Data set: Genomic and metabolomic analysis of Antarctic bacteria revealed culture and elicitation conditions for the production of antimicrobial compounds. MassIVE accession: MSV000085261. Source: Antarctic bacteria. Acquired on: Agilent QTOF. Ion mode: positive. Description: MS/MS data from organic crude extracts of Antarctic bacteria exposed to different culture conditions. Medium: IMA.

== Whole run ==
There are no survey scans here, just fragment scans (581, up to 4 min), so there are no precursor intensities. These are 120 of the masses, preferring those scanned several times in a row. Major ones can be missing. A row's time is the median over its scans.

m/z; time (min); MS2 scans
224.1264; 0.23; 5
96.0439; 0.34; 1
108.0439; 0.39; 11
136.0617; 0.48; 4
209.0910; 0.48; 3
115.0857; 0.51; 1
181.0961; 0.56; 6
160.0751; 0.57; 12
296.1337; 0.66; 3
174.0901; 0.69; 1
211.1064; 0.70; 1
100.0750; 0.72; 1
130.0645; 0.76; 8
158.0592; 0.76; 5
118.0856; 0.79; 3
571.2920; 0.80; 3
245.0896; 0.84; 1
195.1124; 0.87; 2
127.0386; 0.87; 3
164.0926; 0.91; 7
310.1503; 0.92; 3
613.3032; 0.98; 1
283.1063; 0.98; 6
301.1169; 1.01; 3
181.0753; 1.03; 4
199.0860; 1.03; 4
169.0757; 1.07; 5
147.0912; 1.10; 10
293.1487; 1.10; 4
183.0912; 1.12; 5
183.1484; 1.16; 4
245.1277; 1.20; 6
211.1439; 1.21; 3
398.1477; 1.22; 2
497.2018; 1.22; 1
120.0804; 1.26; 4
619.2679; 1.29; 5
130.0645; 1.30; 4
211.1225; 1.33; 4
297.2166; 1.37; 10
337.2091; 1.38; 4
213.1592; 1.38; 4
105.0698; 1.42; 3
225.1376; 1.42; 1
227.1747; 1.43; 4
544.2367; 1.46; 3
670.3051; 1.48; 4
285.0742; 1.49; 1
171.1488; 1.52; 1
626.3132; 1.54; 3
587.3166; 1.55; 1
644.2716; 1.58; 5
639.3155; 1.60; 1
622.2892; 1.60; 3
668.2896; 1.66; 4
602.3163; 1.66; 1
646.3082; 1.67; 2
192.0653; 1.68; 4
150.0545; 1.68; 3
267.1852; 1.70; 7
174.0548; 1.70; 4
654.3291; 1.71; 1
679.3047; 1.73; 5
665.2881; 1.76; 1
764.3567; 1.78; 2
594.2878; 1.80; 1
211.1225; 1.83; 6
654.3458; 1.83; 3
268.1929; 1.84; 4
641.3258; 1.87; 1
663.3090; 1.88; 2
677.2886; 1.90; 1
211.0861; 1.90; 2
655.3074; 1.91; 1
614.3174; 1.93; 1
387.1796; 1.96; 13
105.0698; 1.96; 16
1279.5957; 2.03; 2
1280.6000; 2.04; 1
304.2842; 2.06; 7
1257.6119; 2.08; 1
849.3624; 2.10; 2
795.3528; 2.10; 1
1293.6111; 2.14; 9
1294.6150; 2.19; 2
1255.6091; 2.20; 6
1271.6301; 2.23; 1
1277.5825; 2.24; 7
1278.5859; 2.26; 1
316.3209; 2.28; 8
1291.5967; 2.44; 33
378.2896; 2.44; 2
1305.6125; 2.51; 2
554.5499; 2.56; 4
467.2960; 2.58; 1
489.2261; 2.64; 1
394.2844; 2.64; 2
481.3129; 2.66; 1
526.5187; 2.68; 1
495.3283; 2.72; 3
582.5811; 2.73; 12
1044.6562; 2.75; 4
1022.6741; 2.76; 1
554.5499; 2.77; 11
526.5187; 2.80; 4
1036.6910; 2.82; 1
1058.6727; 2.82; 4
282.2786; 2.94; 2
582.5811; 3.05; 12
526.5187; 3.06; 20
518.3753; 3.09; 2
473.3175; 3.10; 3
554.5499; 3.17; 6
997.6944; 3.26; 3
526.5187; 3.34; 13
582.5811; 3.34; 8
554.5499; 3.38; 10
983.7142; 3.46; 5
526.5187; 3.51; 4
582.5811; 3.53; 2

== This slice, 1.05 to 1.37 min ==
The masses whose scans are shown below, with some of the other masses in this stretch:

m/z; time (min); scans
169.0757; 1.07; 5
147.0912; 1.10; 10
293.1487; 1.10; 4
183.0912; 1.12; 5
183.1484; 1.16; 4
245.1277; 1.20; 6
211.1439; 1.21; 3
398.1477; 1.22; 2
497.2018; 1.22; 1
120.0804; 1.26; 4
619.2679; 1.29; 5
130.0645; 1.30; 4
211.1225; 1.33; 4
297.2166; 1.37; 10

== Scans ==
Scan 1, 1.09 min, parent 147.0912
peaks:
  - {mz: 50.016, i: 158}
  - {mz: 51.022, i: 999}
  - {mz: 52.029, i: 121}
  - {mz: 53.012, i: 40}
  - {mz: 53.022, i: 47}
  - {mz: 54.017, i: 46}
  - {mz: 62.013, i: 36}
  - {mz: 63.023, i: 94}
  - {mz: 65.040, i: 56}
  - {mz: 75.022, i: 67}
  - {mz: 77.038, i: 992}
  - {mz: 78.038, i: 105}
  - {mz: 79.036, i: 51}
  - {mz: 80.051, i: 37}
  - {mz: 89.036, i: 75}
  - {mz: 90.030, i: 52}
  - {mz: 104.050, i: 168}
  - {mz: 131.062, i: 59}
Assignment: Composition C9H11N2+; not identified further. Estimated probability 1.00.
Peak assignments: m/z 51.022 C4H3+; m/z 63.023 C5H3+; m/z 65.040 C5H5+; m/z 77.038 C6H5+; m/z 104.050 C7H6N+

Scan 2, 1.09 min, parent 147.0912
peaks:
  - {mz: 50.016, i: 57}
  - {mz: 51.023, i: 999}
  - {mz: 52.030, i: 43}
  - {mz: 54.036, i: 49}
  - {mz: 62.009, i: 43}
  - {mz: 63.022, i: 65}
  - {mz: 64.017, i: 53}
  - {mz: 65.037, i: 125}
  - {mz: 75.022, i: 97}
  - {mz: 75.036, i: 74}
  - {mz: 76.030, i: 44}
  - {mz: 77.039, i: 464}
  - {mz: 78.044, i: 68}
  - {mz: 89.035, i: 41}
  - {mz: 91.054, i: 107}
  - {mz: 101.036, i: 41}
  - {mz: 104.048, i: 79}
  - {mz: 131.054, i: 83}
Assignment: Likely Dimethylbenzimidazole, Cc1cc2nc[nH]c2cc1C (C9H10N2, [M+H]+). Estimated probability 0.71.
Structure candidates for C9H10N2 [M+H]+, most likely first: Dimethylbenzimidazole, Cc1cc2nc[nH]c2cc1C 0.71; other 0.29
Peak assignments: m/z 51.023 C4H3+; m/z 63.022 C5H3+; m/z 64.017 C4H2N+; m/z 65.037 C5H5+; m/z 77.039 C6H5+ phenyl; m/z 91.054 C7H7+; m/z 104.048 C7H6N+

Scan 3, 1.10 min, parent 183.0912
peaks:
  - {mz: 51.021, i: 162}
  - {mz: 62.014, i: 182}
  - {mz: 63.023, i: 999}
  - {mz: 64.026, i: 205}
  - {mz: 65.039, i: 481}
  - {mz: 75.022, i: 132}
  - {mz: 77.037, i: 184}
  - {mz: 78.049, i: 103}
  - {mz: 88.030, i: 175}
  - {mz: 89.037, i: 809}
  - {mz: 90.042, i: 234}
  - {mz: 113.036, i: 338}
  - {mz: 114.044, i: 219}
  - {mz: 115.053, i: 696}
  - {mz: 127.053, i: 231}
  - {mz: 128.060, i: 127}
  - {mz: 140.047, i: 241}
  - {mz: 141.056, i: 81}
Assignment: [M+H]+ of C12H10N2; best candidate, uncertain: Harman, Cc1nccc2c1[nH]c1ccccc12. Estimated probability 0.53.
Structure candidates for C12H10N2 [M+H]+, most likely first: Harman, Cc1nccc2c1[nH]c1ccccc12 0.53; Marinoquinoline A, Cc1nc2ccccc2c2cc[nH]c12 0.03; other 0.44
Peak assignments: m/z 51.021 C4H3+; m/z 63.023 C5H3+; m/z 65.039 C5H5+; m/z 77.037 C6H5+; m/z 89.037 C7H5+; m/z 115.053 C9H7+; m/z 127.053 C10H7+; m/z 140.047 C10H6N+

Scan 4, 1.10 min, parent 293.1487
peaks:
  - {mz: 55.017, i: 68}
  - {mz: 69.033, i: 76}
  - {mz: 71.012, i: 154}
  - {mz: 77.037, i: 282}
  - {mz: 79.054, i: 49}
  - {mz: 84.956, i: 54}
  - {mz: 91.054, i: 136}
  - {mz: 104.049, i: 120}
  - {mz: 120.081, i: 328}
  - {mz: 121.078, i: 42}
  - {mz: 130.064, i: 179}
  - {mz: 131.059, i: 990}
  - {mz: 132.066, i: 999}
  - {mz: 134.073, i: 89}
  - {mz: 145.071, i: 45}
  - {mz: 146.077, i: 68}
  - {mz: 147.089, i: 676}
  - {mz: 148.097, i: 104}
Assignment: C15H21N2O4+; most likely C15H20N2O4 as [M+H]+. No structure assigned. Estimated probability 0.97.
Peak assignments: m/z 55.017 C3H3O+; m/z 69.033 C4H5O+; m/z 71.012 C3H3O2+; m/z 79.054 C6H7+; m/z 91.054 C7H7+; m/z 104.049 C7H6N+; m/z 120.081 C8H10N+; m/z 130.064 C9H8N+; m/z 131.059 C8H7N2+; m/z 132.066 C5H10NO3+; m/z 148.097 C6H14NO3+

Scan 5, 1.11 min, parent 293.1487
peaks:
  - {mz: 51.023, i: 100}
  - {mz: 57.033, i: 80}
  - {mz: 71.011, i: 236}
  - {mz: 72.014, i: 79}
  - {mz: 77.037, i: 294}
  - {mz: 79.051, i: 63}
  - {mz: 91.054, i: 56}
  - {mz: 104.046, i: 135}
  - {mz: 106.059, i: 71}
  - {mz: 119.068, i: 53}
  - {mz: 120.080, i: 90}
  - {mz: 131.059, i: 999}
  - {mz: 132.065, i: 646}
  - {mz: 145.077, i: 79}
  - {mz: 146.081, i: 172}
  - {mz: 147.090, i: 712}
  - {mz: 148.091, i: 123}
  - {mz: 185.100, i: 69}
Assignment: C15H21N2O4+; most likely C15H20N2O4 as [M+H]+. No structure assigned. Estimated probability 0.97.
Peak assignments: m/z 51.023 C4H3+; m/z 57.033 C3H5O+; m/z 71.011 C3H3O2+; m/z 77.037 C6H5+; m/z 91.054 C7H7+; m/z 120.080 C8H10N+; m/z 131.059 C8H7N2+; m/z 132.065 C5H10NO3+; m/z 145.077 C9H9N2+; m/z 146.081 C6H12NO3+; m/z 147.090 C9H11N2+

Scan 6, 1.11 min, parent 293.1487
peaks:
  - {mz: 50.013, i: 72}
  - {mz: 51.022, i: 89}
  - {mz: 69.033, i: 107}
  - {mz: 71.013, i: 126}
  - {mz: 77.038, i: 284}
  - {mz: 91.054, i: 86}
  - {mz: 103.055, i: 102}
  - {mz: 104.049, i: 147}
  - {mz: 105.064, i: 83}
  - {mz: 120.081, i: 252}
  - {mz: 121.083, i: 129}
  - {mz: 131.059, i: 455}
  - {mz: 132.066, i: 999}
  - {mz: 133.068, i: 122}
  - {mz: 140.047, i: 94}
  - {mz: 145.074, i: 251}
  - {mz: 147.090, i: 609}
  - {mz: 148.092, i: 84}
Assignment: C15H21N2O4+; most likely C15H20N2O4 as [M+H]+. No structure assigned. Estimated probability 0.96.
Peak assignments: m/z 51.022 C4H3+; m/z 69.033 C4H5O+; m/z 71.013 C3H3O2+; m/z 77.038 C6H5+; m/z 91.054 C7H7+; m/z 103.055 C8H7+; m/z 104.049 C7H6N+; m/z 120.081 C8H10N+; m/z 131.059 C8H7N2+; m/z 132.066 C5H10NO3+; m/z 145.074 C9H9N2+; m/z 147.090 C9H11N2+

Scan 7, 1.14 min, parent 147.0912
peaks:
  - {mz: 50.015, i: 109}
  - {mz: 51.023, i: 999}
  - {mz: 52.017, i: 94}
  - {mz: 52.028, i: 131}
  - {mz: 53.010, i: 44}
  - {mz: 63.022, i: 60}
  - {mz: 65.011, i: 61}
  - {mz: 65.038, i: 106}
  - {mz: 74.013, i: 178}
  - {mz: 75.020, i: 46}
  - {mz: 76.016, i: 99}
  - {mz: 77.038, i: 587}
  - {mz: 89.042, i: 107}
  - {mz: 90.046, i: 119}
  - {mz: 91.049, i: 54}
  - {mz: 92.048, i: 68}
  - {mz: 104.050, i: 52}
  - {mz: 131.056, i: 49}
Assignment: Composition C9H11N2+; not identified further. Estimated probability 1.00.
Peak assignments: m/z 51.023 C4H3+; m/z 52.017 C3H2N+; m/z 63.022 C5H3+; m/z 65.038 C5H5+; m/z 77.038 C6H5+; m/z 92.048 C6H6N+; m/z 104.050 C7H6N+

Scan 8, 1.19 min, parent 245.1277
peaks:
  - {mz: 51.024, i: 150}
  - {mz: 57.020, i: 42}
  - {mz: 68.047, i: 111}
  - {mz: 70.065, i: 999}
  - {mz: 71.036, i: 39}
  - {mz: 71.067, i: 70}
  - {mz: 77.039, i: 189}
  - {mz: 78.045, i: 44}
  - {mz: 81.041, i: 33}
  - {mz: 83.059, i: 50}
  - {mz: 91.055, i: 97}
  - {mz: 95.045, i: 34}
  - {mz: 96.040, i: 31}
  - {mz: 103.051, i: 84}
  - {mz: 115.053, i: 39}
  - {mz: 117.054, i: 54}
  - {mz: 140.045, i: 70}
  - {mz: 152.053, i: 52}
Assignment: C14H17N2O2+; most likely C14H16N2O2 as [M+H]+. No structure assigned. Estimated probability 0.93.
Peak assignments: m/z 51.024 C4H3+; m/z 70.065 C4H8N+; m/z 77.039 C6H5+; m/z 83.059 C4H7N2+; m/z 91.055 C7H7+; m/z 103.051 C3H7N2O2+

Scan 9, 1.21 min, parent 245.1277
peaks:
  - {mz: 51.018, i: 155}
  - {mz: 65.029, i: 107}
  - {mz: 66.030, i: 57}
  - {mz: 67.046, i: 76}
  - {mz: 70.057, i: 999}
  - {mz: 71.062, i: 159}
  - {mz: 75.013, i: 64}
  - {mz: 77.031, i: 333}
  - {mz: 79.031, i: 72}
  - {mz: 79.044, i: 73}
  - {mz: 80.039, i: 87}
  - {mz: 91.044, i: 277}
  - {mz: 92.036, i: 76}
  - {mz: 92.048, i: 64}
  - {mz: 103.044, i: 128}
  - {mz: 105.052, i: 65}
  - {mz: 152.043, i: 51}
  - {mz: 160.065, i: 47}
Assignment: Best ion formula, uncertain: C14H17N2O2+. This scan alone may not settle the call. Some main peaks are unassigned, so the spectrum may be mixed.

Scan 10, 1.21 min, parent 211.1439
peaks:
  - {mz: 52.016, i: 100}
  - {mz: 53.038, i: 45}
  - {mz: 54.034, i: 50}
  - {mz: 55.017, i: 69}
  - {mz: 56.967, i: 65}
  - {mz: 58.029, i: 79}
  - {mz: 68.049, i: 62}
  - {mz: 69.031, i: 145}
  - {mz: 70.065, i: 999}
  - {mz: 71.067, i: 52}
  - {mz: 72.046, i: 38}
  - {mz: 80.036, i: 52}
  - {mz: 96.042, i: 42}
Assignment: C11H19N2O2+; most likely C11H18N2O2 as [M+H]+. No structure assigned. Estimated probability 0.90.
Structure candidates for C11H18N2O2 [M+H]+, most likely first: Cyclo(proline-leucine), CC(C)CC1NC(=O)C2CCCN2C1=O 0.34; other 0.66
Peak assignments: m/z 53.038 C4H5+; m/z 54.034 C3H4N+; m/z 55.017 C3H3O+; m/z 58.029 C2H4NO+; m/z 68.049 C4H6N+; m/z 70.065 C4H8N+

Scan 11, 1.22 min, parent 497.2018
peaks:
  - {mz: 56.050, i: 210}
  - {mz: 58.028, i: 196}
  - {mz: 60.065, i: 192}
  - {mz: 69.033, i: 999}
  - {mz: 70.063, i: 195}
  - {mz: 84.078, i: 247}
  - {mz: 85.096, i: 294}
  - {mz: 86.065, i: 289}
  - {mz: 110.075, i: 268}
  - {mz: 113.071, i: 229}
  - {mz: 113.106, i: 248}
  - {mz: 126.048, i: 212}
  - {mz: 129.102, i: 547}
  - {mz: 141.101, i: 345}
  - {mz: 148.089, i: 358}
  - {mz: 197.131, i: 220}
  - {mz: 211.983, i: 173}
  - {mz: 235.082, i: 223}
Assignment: By mass alone: 113.106 C6H13N2+, 113.071 C5H9N2O+, 70.063 C4H8N+, 58.028 C2H4NO+, 56.050 C3H6N+. Often a marker: 70.063 (proline immonium); isomers are possible.

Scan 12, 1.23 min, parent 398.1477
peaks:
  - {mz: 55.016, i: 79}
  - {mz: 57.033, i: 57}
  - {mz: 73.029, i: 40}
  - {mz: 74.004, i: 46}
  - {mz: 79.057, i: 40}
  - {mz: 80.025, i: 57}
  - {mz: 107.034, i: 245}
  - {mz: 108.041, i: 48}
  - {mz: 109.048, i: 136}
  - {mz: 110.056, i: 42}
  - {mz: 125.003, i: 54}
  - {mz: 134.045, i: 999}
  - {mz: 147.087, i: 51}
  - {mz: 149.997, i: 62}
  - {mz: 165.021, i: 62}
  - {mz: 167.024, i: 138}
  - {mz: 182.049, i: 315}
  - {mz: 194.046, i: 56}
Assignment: C16H24N5O5S+; most likely C16H23N5O5S as [M+H]+. No structure assigned. Estimated probability 0.80.
Structure candidates for C16H23N5O5S [M+H]+, most likely first: 2-Methylthioribosyl-trans-zeatin, CSc1nc(NCC=C(C)CO)c2ncn(C3OC(CO)C(O)C3O)c2n1 0.14; C=C(C)CC(O)Nc1nc(SC)nc2c1ncn2C1OC(CO)C(O)C1O 0.04; other 0.82
Peak assignments: m/z 57.033 C3H5O+; m/z 73.029 C3H5O2+; m/z 74.004 C2H4NS+; m/z 80.025 C3H2N3+; m/z 147.087 C4H11N4O2+

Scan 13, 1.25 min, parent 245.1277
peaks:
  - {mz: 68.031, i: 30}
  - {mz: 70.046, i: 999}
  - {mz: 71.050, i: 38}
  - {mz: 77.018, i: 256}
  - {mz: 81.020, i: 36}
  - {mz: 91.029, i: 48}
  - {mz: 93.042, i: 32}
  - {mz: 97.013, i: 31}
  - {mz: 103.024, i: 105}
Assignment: Best ion formula, uncertain: C14H17N2O2+. This scan alone may not settle the call. Some main peaks are unassigned, so the spectrum may be mixed.

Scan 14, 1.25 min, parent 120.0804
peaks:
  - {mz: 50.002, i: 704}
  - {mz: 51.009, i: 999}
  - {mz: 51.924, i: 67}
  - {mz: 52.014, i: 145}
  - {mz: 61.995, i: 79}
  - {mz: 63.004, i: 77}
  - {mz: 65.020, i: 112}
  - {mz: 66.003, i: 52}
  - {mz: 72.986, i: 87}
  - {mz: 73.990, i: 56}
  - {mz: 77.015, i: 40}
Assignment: Composition C8H10N+; not identified further. Estimated probability 0.99.
Peak assignments: m/z 50.002 C3N+

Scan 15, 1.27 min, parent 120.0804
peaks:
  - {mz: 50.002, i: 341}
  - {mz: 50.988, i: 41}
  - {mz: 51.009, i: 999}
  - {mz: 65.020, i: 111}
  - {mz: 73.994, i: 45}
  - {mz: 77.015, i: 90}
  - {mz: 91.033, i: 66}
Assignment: Composition C8H10N+; not identified further. Estimated probability 0.99.
Peak assignments: m/z 50.002 C3N+

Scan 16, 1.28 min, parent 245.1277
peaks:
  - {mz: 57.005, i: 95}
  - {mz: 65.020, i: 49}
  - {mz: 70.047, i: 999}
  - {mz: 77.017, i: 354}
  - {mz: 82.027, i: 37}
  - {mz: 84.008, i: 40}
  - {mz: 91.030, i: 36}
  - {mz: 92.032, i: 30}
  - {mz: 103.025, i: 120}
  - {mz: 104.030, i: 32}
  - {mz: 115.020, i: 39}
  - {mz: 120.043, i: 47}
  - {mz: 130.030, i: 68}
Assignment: Best ion formula, uncertain: C14H17N2O2+. This scan alone may not settle the call. Some main peaks are unassigned, so the spectrum may be mixed.

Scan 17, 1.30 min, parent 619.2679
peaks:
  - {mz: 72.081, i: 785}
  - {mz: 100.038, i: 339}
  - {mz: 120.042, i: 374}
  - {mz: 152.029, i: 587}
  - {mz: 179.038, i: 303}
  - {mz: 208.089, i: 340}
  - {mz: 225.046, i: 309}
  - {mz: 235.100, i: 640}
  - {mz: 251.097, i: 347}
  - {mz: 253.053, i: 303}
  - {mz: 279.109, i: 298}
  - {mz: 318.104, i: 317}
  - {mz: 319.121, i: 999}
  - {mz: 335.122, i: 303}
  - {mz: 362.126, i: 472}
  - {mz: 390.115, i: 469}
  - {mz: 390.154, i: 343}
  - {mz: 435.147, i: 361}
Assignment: By mass alone: 72.081 C4H10N+.

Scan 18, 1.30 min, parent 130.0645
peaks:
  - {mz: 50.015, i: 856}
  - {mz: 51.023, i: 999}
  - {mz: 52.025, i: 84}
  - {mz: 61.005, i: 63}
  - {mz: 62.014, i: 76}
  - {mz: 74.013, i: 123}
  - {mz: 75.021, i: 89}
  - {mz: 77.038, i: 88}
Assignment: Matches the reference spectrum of Quinoline. Formula C9H7N, ion [M+H]+, structure c1ccc2ncccc2c1.
Peak assignments: m/z 51.023 C4H3+; m/z 77.038 C6H5+ phenyl

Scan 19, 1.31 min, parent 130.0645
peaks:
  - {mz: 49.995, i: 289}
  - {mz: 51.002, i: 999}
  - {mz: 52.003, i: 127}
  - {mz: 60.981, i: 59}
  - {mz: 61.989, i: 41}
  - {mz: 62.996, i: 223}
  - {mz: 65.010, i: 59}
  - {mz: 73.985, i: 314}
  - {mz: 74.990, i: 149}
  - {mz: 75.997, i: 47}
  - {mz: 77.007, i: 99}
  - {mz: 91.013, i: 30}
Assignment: Best ion formula, uncertain: C9H8N+. Some main peaks are unassigned, so the spectrum may be mixed.

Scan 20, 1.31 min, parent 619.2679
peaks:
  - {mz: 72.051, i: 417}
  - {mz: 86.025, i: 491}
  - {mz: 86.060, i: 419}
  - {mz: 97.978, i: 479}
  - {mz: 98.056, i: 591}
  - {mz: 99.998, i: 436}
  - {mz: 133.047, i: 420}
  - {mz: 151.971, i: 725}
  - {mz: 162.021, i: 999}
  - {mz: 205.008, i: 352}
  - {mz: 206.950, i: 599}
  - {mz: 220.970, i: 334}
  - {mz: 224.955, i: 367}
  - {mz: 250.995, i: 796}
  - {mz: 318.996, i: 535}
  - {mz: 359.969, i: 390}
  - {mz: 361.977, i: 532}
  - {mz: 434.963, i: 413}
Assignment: By mass alone: 86.060 C4H8NO+, 86.025 C3H4NO2+.

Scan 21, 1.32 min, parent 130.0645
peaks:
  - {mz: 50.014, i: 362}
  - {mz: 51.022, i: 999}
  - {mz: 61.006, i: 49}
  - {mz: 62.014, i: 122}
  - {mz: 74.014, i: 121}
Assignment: C9H7N, seen as [M+H]+. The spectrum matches Quinoline, c1ccc2ncccc2c1 (MSI level 2).
Peak assignments: m/z 51.022 C4H3+

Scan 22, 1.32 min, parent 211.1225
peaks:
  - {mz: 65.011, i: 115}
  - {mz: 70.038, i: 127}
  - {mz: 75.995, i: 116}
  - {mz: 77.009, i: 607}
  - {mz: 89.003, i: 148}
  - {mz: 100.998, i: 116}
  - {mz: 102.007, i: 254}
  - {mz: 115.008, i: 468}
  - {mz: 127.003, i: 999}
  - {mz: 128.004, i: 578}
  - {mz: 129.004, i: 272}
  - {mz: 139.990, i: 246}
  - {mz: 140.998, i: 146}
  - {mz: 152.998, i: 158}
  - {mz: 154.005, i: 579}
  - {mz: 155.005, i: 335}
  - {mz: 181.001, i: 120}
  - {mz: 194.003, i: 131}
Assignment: Composition C14H15N2+; not identified further. This scan alone may not settle the call. Some main peaks are unassigned, so the spectrum may be mixed.

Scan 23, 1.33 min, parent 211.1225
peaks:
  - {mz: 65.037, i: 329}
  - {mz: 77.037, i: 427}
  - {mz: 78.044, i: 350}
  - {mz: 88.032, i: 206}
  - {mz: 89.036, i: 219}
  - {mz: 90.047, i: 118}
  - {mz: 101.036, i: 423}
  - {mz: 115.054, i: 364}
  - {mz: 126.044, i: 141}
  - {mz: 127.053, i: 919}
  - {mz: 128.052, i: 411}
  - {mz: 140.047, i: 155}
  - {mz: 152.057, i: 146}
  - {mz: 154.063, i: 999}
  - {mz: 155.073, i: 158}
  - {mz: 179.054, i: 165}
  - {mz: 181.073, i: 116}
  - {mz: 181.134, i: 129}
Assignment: C14H15N2+; most likely C14H14N2 as [M+H]+. No structure assigned. Estimated probability 0.94.
Structure candidates for C14H14N2 [M+H]+, most likely first: 1-propyl-9H-pyrido[3,4-b]indole, CCCc1nccc2c1[nH]c1ccccc12 0.41; other 0.59
Peak assignments: m/z 65.037 C5H5+; m/z 77.037 C6H5+; m/z 115.054 C9H7+; m/z 127.053 C10H7+; m/z 154.063 C11H8N+

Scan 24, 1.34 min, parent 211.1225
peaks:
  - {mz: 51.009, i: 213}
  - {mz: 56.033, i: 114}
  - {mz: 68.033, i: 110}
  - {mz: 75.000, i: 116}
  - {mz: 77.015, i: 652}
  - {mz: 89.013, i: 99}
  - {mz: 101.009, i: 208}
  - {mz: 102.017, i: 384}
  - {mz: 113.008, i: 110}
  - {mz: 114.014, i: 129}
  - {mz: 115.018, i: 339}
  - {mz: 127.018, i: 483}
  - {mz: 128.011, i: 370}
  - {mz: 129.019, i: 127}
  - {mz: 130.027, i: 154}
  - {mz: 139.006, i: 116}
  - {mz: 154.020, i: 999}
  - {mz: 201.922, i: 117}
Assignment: Composition C14H15N2+; not identified further. This scan alone may not settle the call. Some main peaks are unassigned, so the spectrum may be mixed.

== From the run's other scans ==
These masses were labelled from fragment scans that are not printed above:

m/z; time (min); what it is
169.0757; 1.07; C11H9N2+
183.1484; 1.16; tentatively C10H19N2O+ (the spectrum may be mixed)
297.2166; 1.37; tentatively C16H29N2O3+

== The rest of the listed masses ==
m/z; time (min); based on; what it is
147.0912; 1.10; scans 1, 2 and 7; likely Dimethylbenzimidazole, C9H10N2 [M+H]+
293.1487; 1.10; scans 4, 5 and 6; probably C15H20N2O4 [M+H]+
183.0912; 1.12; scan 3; tentatively Harman, C12H10N2 [M+H]+
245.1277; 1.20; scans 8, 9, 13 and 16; probably C14H16N2O2 [M+H]+
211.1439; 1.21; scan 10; probably C11H18N2O2 [M+H]+
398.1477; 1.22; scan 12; probably C16H23N5O5S [M+H]+
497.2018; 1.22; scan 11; unknown
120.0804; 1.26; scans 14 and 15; C8H10N+
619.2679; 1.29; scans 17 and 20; unknown
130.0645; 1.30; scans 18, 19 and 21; putatively Quinoline, C9H7N [M+H]+
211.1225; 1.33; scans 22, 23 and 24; probably C14H14N2 [M+H]+